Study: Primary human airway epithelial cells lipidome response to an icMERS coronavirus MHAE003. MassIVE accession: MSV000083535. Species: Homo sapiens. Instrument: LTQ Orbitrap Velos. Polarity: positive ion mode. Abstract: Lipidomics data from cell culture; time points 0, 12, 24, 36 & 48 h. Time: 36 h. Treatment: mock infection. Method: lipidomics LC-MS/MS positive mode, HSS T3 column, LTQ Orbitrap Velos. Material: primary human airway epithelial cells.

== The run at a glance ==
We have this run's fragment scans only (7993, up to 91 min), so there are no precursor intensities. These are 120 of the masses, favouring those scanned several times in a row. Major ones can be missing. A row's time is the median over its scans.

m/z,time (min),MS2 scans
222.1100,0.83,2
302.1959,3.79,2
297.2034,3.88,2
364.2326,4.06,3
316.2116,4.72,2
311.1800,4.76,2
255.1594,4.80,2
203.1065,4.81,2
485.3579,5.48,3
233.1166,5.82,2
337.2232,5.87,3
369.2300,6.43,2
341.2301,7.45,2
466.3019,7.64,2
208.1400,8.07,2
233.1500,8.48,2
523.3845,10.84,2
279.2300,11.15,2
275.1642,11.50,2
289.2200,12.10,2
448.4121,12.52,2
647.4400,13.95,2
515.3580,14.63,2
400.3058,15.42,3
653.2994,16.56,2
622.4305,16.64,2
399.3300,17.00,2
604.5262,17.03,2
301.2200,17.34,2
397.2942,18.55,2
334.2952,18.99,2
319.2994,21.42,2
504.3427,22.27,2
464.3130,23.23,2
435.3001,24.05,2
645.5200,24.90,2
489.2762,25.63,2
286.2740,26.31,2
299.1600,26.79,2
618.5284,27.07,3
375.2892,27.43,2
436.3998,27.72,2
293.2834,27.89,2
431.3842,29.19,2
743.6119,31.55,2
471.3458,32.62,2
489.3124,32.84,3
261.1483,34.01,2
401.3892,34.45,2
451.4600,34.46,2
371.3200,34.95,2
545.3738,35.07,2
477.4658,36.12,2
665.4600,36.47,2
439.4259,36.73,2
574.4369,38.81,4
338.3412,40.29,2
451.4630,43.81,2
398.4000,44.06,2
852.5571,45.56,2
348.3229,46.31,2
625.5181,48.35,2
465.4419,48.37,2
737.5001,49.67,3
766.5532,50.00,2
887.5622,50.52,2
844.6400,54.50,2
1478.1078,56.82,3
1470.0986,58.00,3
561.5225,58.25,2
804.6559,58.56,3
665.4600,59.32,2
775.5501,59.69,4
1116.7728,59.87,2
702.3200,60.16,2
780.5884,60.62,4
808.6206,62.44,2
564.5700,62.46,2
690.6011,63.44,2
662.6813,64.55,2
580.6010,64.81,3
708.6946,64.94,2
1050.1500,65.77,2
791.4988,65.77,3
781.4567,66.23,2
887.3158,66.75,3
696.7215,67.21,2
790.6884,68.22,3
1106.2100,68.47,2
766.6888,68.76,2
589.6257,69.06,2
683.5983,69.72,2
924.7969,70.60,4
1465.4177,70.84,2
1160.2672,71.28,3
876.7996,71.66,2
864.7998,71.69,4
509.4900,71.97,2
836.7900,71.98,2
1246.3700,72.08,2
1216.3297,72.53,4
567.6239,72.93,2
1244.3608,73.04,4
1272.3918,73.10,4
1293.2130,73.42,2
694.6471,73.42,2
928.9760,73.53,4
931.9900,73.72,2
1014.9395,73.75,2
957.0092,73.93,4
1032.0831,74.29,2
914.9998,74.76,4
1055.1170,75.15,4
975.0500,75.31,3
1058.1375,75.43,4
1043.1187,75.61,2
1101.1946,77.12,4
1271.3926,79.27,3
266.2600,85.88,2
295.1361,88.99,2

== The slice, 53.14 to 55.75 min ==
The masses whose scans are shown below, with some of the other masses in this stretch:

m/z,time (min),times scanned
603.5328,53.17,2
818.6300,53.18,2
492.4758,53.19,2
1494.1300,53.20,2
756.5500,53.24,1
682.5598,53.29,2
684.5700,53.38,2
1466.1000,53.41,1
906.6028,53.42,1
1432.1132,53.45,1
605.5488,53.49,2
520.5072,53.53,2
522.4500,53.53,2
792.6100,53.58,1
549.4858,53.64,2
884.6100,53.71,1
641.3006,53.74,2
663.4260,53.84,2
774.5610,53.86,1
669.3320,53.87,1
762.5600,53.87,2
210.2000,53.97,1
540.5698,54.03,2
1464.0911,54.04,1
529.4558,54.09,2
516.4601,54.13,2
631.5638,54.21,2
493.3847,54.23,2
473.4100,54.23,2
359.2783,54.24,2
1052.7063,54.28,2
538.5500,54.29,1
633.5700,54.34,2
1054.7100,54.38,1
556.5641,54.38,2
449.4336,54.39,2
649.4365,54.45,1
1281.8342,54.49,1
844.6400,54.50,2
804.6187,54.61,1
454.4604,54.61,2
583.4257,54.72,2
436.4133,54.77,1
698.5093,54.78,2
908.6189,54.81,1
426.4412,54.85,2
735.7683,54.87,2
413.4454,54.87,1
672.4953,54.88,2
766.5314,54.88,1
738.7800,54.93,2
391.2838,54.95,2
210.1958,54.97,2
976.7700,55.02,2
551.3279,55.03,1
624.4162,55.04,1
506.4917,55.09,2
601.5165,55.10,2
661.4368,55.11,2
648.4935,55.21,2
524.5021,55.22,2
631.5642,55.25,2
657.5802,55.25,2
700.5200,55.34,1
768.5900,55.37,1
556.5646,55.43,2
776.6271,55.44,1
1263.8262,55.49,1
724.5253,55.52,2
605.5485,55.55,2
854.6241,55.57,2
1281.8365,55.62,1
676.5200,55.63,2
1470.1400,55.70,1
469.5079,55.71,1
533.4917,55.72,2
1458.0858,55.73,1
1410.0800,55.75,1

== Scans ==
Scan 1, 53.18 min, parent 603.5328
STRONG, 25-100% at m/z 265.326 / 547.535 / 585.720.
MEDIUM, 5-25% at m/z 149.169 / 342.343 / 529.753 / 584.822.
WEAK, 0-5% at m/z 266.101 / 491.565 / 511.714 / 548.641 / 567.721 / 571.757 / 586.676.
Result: The ion is C39H71O4+. This scan alone may not settle the call.

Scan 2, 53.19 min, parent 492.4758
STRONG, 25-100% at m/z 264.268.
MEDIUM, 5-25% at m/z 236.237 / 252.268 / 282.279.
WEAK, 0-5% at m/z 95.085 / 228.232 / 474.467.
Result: Assigned product ions: 282.279 C18H36NO+, 264.268 C18H34N+, 252.268 C17H34N+, 236.237 C16H30N+. Fragments are those of a ceramide. Mass fits Cer 18:1;O2/14:0, C32H63NO3, as [M+H-H2O]+.

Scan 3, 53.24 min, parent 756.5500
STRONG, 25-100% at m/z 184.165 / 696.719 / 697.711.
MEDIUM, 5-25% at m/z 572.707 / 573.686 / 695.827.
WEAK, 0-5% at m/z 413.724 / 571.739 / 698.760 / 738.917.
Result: Ion formula probably C42H79NO8P+. Some main peaks are unassigned, so the spectrum may be mixed.

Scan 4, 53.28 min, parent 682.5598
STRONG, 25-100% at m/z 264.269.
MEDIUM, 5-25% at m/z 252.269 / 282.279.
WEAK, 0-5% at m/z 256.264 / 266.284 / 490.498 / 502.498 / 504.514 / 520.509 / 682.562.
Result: Fragment formulas: 504.514 C34H66NO+, 282.279 C18H36NO+, 264.269 C18H34N+, 252.269 C17H34N+. Tentatively the lipid HexCer 34:1;O2 (C40H77NO8, [M+H-H2O]+). Estimated probability 0.60.

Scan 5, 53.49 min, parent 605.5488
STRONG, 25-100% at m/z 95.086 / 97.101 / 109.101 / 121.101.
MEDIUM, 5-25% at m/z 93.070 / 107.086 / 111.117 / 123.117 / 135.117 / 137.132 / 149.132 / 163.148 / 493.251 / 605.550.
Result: Assigned product ions: 109.101 C8H13+, 95.086 C7H11+. Ion C39H73O4+, likely [M+H-H2O]+ of C39H74O5; structure open. Estimated probability 0.94.

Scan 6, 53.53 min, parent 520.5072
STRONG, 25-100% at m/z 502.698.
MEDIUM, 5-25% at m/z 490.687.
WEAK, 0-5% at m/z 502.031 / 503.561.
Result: Ion formula probably C34H66NO2+. Some main peaks are unassigned, so the spectrum may be mixed.

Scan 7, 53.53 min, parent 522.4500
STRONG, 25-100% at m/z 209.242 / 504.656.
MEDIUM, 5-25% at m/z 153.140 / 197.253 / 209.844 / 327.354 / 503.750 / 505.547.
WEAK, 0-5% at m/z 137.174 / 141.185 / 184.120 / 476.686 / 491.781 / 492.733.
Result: The ion is C32H60NO4+. This scan alone may not settle the call. Some main peaks are unassigned, so the spectrum may be mixed.

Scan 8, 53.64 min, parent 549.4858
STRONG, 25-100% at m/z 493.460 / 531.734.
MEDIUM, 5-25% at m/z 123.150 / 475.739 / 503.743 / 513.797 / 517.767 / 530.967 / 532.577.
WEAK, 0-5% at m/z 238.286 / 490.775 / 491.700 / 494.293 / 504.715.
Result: The ion is C35H65O4+. This scan alone may not settle the call.

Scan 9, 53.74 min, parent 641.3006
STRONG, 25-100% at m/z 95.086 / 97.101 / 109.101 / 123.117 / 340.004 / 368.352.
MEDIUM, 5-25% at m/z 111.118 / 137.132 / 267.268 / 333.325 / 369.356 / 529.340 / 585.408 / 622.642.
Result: Fragments with one fitting formula: 123.117 C9H15+, 111.118 C8H15+, 109.101 C8H13+, 97.101 C7H13+, 95.086 C7H11+. No formula scored well. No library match.

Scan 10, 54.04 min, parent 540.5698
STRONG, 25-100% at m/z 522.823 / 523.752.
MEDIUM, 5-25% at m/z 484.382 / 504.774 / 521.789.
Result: Ion formula probably C35H74NO2+.

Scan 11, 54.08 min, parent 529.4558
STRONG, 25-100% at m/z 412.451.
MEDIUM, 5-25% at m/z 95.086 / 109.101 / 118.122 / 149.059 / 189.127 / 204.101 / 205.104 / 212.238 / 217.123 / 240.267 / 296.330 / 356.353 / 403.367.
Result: Fragments with one fitting formula: 118.122 C6H16NO+, 109.101 C8H13+, 95.086 C7H11+. Ranked ion formulas (unconfirmed): C30H61N2O5+, score 0.28. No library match.

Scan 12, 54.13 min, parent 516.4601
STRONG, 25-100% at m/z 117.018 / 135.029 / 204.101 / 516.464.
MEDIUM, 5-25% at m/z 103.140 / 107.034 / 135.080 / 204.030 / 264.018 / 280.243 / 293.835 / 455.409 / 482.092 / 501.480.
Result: Fragment formulas: 455.409 C28H55O4+, 135.080 C9H11O+, 135.029 C4H7O5+, 117.018 C4H5O4+, 107.034 C3H7O4+. Ion formula probably C30H62NO5+. Estimated probability 0.66.

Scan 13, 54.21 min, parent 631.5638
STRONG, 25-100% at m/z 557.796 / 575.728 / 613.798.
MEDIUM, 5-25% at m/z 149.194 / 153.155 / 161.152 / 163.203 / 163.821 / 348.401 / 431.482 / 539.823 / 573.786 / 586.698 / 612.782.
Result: Ion formula probably C41H75O4+. This scan alone may not settle the call.

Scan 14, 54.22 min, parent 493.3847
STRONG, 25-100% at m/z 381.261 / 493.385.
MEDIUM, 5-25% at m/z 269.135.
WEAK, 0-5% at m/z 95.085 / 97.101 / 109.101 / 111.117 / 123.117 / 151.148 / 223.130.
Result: Assigned product ions: 381.261 C20H38NaO5+, 269.135 C12H22NaO5+. Ion C28H54NaO5+, likely [M+Na]+ of C28H54O5; structure open. Estimated probability 0.81.
Chance of each structure for C28H54O5 [M+Na]+:
2-ethylhexyl 6-[6-(2-ethylhexoxy)-6-oxohexoxy]hexanoate, CCCCC(CC)COC(=O)CCCCCOCCCCCC(=O)OCC(CC)CCCC (0.21)
CCCCC(CC)COC(=O)CC(OCC(CC)CCCC)C(=O)OCC(CC)CCCC (in silico) (0.03)
none of these (0.76)

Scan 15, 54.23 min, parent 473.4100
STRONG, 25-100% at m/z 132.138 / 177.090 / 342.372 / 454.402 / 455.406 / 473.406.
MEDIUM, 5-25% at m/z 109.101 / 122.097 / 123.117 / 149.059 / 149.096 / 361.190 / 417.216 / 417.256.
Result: Fragments with one fitting formula: 132.138 C7H18NO+, 123.117 C9H15+, 122.097 C8H12N+, 109.101 C8H13+. No formula scored well. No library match.

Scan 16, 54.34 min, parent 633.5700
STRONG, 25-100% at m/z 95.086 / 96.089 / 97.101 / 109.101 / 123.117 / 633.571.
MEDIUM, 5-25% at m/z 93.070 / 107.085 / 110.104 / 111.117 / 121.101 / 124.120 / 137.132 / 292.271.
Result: Fragments with one fitting formula: 123.117 C9H15+, 121.101 C9H13+, 109.101 C8H13+, 97.101 C7H13+, 95.086 C7H11+. No formula scored well. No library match.

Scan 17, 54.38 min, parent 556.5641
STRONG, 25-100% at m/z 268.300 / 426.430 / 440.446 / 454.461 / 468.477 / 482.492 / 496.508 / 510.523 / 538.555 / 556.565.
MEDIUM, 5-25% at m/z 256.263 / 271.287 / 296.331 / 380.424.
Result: Fragment formulas: 496.508 C32H66NO2+, 482.492 C31H64NO2+, 454.461 C29H60NO2+, 440.446 C28H58NO2+, 426.430 C27H56NO2+, 268.300 C18H38N+. Ion C35H74NO3+, likely [M+H]+ of C35H73NO3; structure open. Estimated probability 0.83.

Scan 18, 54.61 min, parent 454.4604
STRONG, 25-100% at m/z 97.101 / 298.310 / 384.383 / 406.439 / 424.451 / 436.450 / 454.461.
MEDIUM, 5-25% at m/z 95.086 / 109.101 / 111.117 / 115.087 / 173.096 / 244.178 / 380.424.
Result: Fragment formulas: 436.450 C29H58NO+, 424.451 C28H58NO+, 406.439 C28H56N+, 384.383 C24H50NO2+, 298.310 C19H40NO+, 97.101 C7H13+. Ion C29H60NO2+, likely [M+H]+ of C29H59NO2; structure open. Estimated probability 0.85.

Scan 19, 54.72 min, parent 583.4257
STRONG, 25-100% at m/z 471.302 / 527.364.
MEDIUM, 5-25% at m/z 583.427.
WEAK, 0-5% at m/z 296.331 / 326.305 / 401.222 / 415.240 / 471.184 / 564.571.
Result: Precursor loses C4H8 to 527.364. Assigned product ions: 527.364 C33H52O3P+, 471.302 C29H44O3P+. Ion C37H60O3P+, likely [M+H]+ of C37H59O3P; structure open. Estimated probability 0.80.
Chance of each structure for C37H59O3P [M+H]+:
CCCCC(CC)COP1Oc2c(cc(C(C)(C)C)cc2C(C)(C)C)Cc2cc(C(C)(C)C)cc(C(C)(C)C)c2O1 (0.13)
CCCCCCCCOP1Oc2c(cc(C(C)(C)C)cc2C(C)(C)C)Cc2cc(C(C)(C)C)cc(C(C)(C)C)c2O1 (0.11)
CCCCCCCCOc1c(C(C)(C)C)cc(C(C)(C)C)c2c1Cc1cc(C(C)(C)C)cc(C(C)(C)C)c1OPO2 (0.03)
none of these (0.73)

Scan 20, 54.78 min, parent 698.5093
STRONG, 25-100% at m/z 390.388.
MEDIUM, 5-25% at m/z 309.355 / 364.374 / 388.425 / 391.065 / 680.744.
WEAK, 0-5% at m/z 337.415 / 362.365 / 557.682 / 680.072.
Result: The ion is C39H73NO7P+. This scan alone may not settle the call. Estimated probability 0.98.

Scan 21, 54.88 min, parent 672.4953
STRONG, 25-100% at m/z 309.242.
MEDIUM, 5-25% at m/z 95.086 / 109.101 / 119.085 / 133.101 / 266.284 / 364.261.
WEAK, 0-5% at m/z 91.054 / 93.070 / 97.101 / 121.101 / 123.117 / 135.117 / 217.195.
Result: Peaks explained: 309.242 C19H33O3+, 266.284 C18H36N+, 133.101 C10H13+, 119.085 C9H11+, 109.101 C8H13+, 95.086 C7H11+. The ion is C37H71NO7P+. Estimated probability 0.99. Likely class: Glycerophospholipids.

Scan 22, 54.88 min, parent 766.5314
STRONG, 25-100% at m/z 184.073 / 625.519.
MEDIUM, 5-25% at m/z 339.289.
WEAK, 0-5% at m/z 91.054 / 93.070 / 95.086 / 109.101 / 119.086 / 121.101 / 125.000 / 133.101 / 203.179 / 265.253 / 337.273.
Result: Ion formula probably C43H77NO8P+. This scan alone may not settle the call. Estimated probability 0.82.

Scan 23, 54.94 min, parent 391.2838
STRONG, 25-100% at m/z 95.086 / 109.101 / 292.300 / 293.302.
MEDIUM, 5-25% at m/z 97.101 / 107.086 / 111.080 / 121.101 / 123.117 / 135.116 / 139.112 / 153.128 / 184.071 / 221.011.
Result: Fragments with one fitting formula: 123.117 C9H15+, 109.101 C8H13+, 107.086 C8H11+, 97.101 C7H13+, 95.086 C7H11+. No formula scored well. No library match.

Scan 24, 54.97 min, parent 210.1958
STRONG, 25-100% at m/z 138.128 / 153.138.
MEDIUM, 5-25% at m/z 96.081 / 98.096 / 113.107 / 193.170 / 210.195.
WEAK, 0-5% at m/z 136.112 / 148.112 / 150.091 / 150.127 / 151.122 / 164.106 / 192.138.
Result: Assigned product ions: 153.138 C9H17N2+, 138.128 C9H16N+, 98.096 C6H12N+. Ion C12H24N3+, likely [M+H]+ of C12H23N3; structure open. Estimated probability 0.85.

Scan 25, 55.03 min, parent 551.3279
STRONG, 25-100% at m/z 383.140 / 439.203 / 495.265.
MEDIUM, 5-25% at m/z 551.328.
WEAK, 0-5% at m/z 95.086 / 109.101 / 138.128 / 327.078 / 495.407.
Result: Precursor loses C4H8 to 495.265. Assigned ions: 495.265 C30H40O4P+, 439.203 C26H32O4P+, 383.140 C22H24O4P+. Tentatively bis(2,4-ditert-butylphenyl) phenyl phosphate, CC(C)(C)c1ccc(OP(=O)(Oc2ccccc2)Oc2ccc(C(C)(C)C)cc2C(C)(C)C)c(C(C)(C)C)c1 or a related isomer (C34H47O4P, [M+H]+). Estimated probability 0.52.
Chance of each structure for C34H47O4P [M+H]+:
bis(2,4-ditert-butylphenyl) phenyl phosphate, CC(C)(C)c1ccc(OP(=O)(Oc2ccccc2)Oc2ccc(C(C)(C)C)cc2C(C)(C)C)c(C(C)(C)C)c1 (0.34)
none of these (0.66)

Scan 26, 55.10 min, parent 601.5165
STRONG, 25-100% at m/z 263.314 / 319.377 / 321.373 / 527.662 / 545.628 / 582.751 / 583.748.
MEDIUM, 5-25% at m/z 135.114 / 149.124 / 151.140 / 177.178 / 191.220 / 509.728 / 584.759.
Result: Ion formula probably C39H69O4+. This scan alone may not settle the call.

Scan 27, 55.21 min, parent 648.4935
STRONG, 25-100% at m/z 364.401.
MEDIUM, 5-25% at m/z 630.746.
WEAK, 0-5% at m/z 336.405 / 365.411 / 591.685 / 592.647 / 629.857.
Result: The ion is C35H71NO7P+. This scan alone may not settle the call.

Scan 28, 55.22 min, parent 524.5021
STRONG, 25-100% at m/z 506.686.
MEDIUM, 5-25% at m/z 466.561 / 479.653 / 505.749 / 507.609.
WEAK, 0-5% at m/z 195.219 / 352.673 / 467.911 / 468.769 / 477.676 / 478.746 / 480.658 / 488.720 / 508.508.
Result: Ion formula probably C33H66NO3+. This scan alone may not settle the call.

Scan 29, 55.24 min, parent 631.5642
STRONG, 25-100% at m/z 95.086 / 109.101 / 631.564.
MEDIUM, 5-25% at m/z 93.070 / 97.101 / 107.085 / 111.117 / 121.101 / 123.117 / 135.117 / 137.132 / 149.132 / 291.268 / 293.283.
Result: Fragment formulas: 135.117 C10H15+, 123.117 C9H15+, 121.101 C9H13+, 109.101 C8H13+, 97.101 C7H13+, 95.086 C7H11+. Ion formula probably C41H75O4+.

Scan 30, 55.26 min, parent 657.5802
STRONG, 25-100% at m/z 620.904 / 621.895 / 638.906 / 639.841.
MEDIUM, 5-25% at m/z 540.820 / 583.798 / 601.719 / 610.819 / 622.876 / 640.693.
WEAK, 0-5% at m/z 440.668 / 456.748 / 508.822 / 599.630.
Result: Ion formula probably C43H77O4+. This scan alone may not settle the call. Some main peaks are unassigned, so the spectrum may be mixed.

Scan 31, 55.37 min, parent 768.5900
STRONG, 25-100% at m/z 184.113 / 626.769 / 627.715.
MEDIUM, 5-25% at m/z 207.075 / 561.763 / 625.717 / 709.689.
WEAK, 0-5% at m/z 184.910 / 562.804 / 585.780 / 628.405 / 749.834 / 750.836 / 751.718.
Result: Ion formula probably C44H83NO7P+. This scan alone may not settle the call. Some main peaks are unassigned, so the spectrum may be mixed.

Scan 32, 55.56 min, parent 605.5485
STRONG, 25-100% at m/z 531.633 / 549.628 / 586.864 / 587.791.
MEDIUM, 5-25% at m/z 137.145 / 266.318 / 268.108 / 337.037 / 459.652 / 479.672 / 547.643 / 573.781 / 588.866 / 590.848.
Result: The ion is C39H73O4+. This scan alone may not settle the call.

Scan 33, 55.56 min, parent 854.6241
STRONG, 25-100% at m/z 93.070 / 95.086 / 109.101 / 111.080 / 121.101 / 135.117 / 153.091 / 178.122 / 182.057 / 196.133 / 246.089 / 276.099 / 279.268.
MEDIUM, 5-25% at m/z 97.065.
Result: Fragments with one fitting formula: 135.117 C10H15+, 121.101 C9H13+, 109.101 C8H13+, 95.086 C7H11+, 93.070 C7H9+. No formula scored well. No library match.

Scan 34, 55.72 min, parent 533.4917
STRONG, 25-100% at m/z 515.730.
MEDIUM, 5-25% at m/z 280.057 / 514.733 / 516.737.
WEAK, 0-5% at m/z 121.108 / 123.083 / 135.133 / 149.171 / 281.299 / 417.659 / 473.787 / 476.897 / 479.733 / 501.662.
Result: The ion is C35H65O3+. This scan alone may not settle the call. Some main peaks are unassigned, so the spectrum may be mixed.

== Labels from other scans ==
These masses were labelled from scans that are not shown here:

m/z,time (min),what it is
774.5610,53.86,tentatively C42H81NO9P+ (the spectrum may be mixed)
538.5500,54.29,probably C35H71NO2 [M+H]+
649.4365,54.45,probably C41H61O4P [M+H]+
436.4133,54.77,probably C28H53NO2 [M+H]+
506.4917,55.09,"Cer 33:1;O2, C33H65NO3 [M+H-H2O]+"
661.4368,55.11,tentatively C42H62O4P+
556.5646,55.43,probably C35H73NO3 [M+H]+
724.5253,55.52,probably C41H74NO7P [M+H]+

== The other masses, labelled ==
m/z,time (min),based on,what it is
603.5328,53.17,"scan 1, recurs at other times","probably C39H71O4+ (perhaps background, or a peak's tail)"
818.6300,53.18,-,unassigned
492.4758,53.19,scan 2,"Cer 18:1;O2/14:0, C32H63NO3 [M+H-H2O]+"
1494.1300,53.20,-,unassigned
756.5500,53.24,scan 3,tentatively C42H79NO8P+ (the spectrum may be mixed)
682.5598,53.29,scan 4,"tentatively HexCer 34:1;O2, C40H77NO8 [M+H-H2O]+"
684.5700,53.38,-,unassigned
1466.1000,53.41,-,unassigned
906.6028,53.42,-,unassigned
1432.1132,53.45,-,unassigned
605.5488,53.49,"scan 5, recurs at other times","probably C39H74O5 [M+H-H2O]+ (perhaps background, or a peak's tail)"
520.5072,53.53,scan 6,tentatively C34H66NO2+ (the spectrum may be mixed)
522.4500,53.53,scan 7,probably C32H60NO4+ (the spectrum may be mixed)
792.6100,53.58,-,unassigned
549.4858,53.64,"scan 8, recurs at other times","probably C35H65O4+ (perhaps background, or a peak's tail)"
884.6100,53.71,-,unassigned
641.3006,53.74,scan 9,unassigned
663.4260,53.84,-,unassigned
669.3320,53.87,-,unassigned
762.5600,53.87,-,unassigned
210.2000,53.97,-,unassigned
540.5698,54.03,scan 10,tentatively C35H74NO2+
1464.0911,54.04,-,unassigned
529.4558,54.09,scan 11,unassigned
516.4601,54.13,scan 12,tentatively C30H62NO5+
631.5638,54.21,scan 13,tentatively C41H75O4+
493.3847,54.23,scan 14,probably C28H54O5 [M+Na]+
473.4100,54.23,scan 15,unassigned
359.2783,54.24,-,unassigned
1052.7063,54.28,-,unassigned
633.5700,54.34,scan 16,unassigned
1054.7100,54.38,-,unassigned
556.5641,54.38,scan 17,probably C35H73NO3 [M+H]+
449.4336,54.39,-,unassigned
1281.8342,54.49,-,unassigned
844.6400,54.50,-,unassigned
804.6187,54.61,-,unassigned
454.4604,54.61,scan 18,probably C29H59NO2 [M+H]+
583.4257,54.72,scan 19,probably C37H59O3P [M+H]+
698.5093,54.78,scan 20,probably C39H73NO7P+
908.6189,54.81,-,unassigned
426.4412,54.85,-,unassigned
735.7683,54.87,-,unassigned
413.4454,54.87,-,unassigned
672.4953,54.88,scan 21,C37H71NO7P+
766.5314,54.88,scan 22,tentatively C43H77NO8P+
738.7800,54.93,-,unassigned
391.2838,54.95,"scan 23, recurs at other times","unassigned (perhaps background, or a peak's tail)"
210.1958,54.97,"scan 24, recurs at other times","probably C12H23N3 [M+H]+ (perhaps background, or a peak's tail)"
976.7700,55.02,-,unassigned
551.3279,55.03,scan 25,"tentatively bis(2,4-ditert-butylphenyl) phenyl phosphate or an isomer, C34H47O4P [M+H]+, usually a lab contaminant"
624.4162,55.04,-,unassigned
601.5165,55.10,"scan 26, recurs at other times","tentatively C39H69O4+ (perhaps background, or a peak's tail)"
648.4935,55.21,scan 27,probably C35H71NO7P+
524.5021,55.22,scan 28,tentatively C33H66NO3+
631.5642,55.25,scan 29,tentatively C41H75O4+
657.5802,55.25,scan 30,tentatively C43H77O4+ (the spectrum may be mixed)
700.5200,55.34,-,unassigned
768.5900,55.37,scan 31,tentatively C44H83NO7P+ (the spectrum may be mixed)
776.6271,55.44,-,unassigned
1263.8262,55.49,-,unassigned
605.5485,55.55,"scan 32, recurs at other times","probably C39H73O4+ (perhaps background, or a peak's tail)"
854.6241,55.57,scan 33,unassigned
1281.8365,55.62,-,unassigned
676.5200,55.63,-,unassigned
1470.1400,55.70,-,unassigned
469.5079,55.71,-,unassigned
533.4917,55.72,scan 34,probably C35H65O3+ (the spectrum may be mixed)
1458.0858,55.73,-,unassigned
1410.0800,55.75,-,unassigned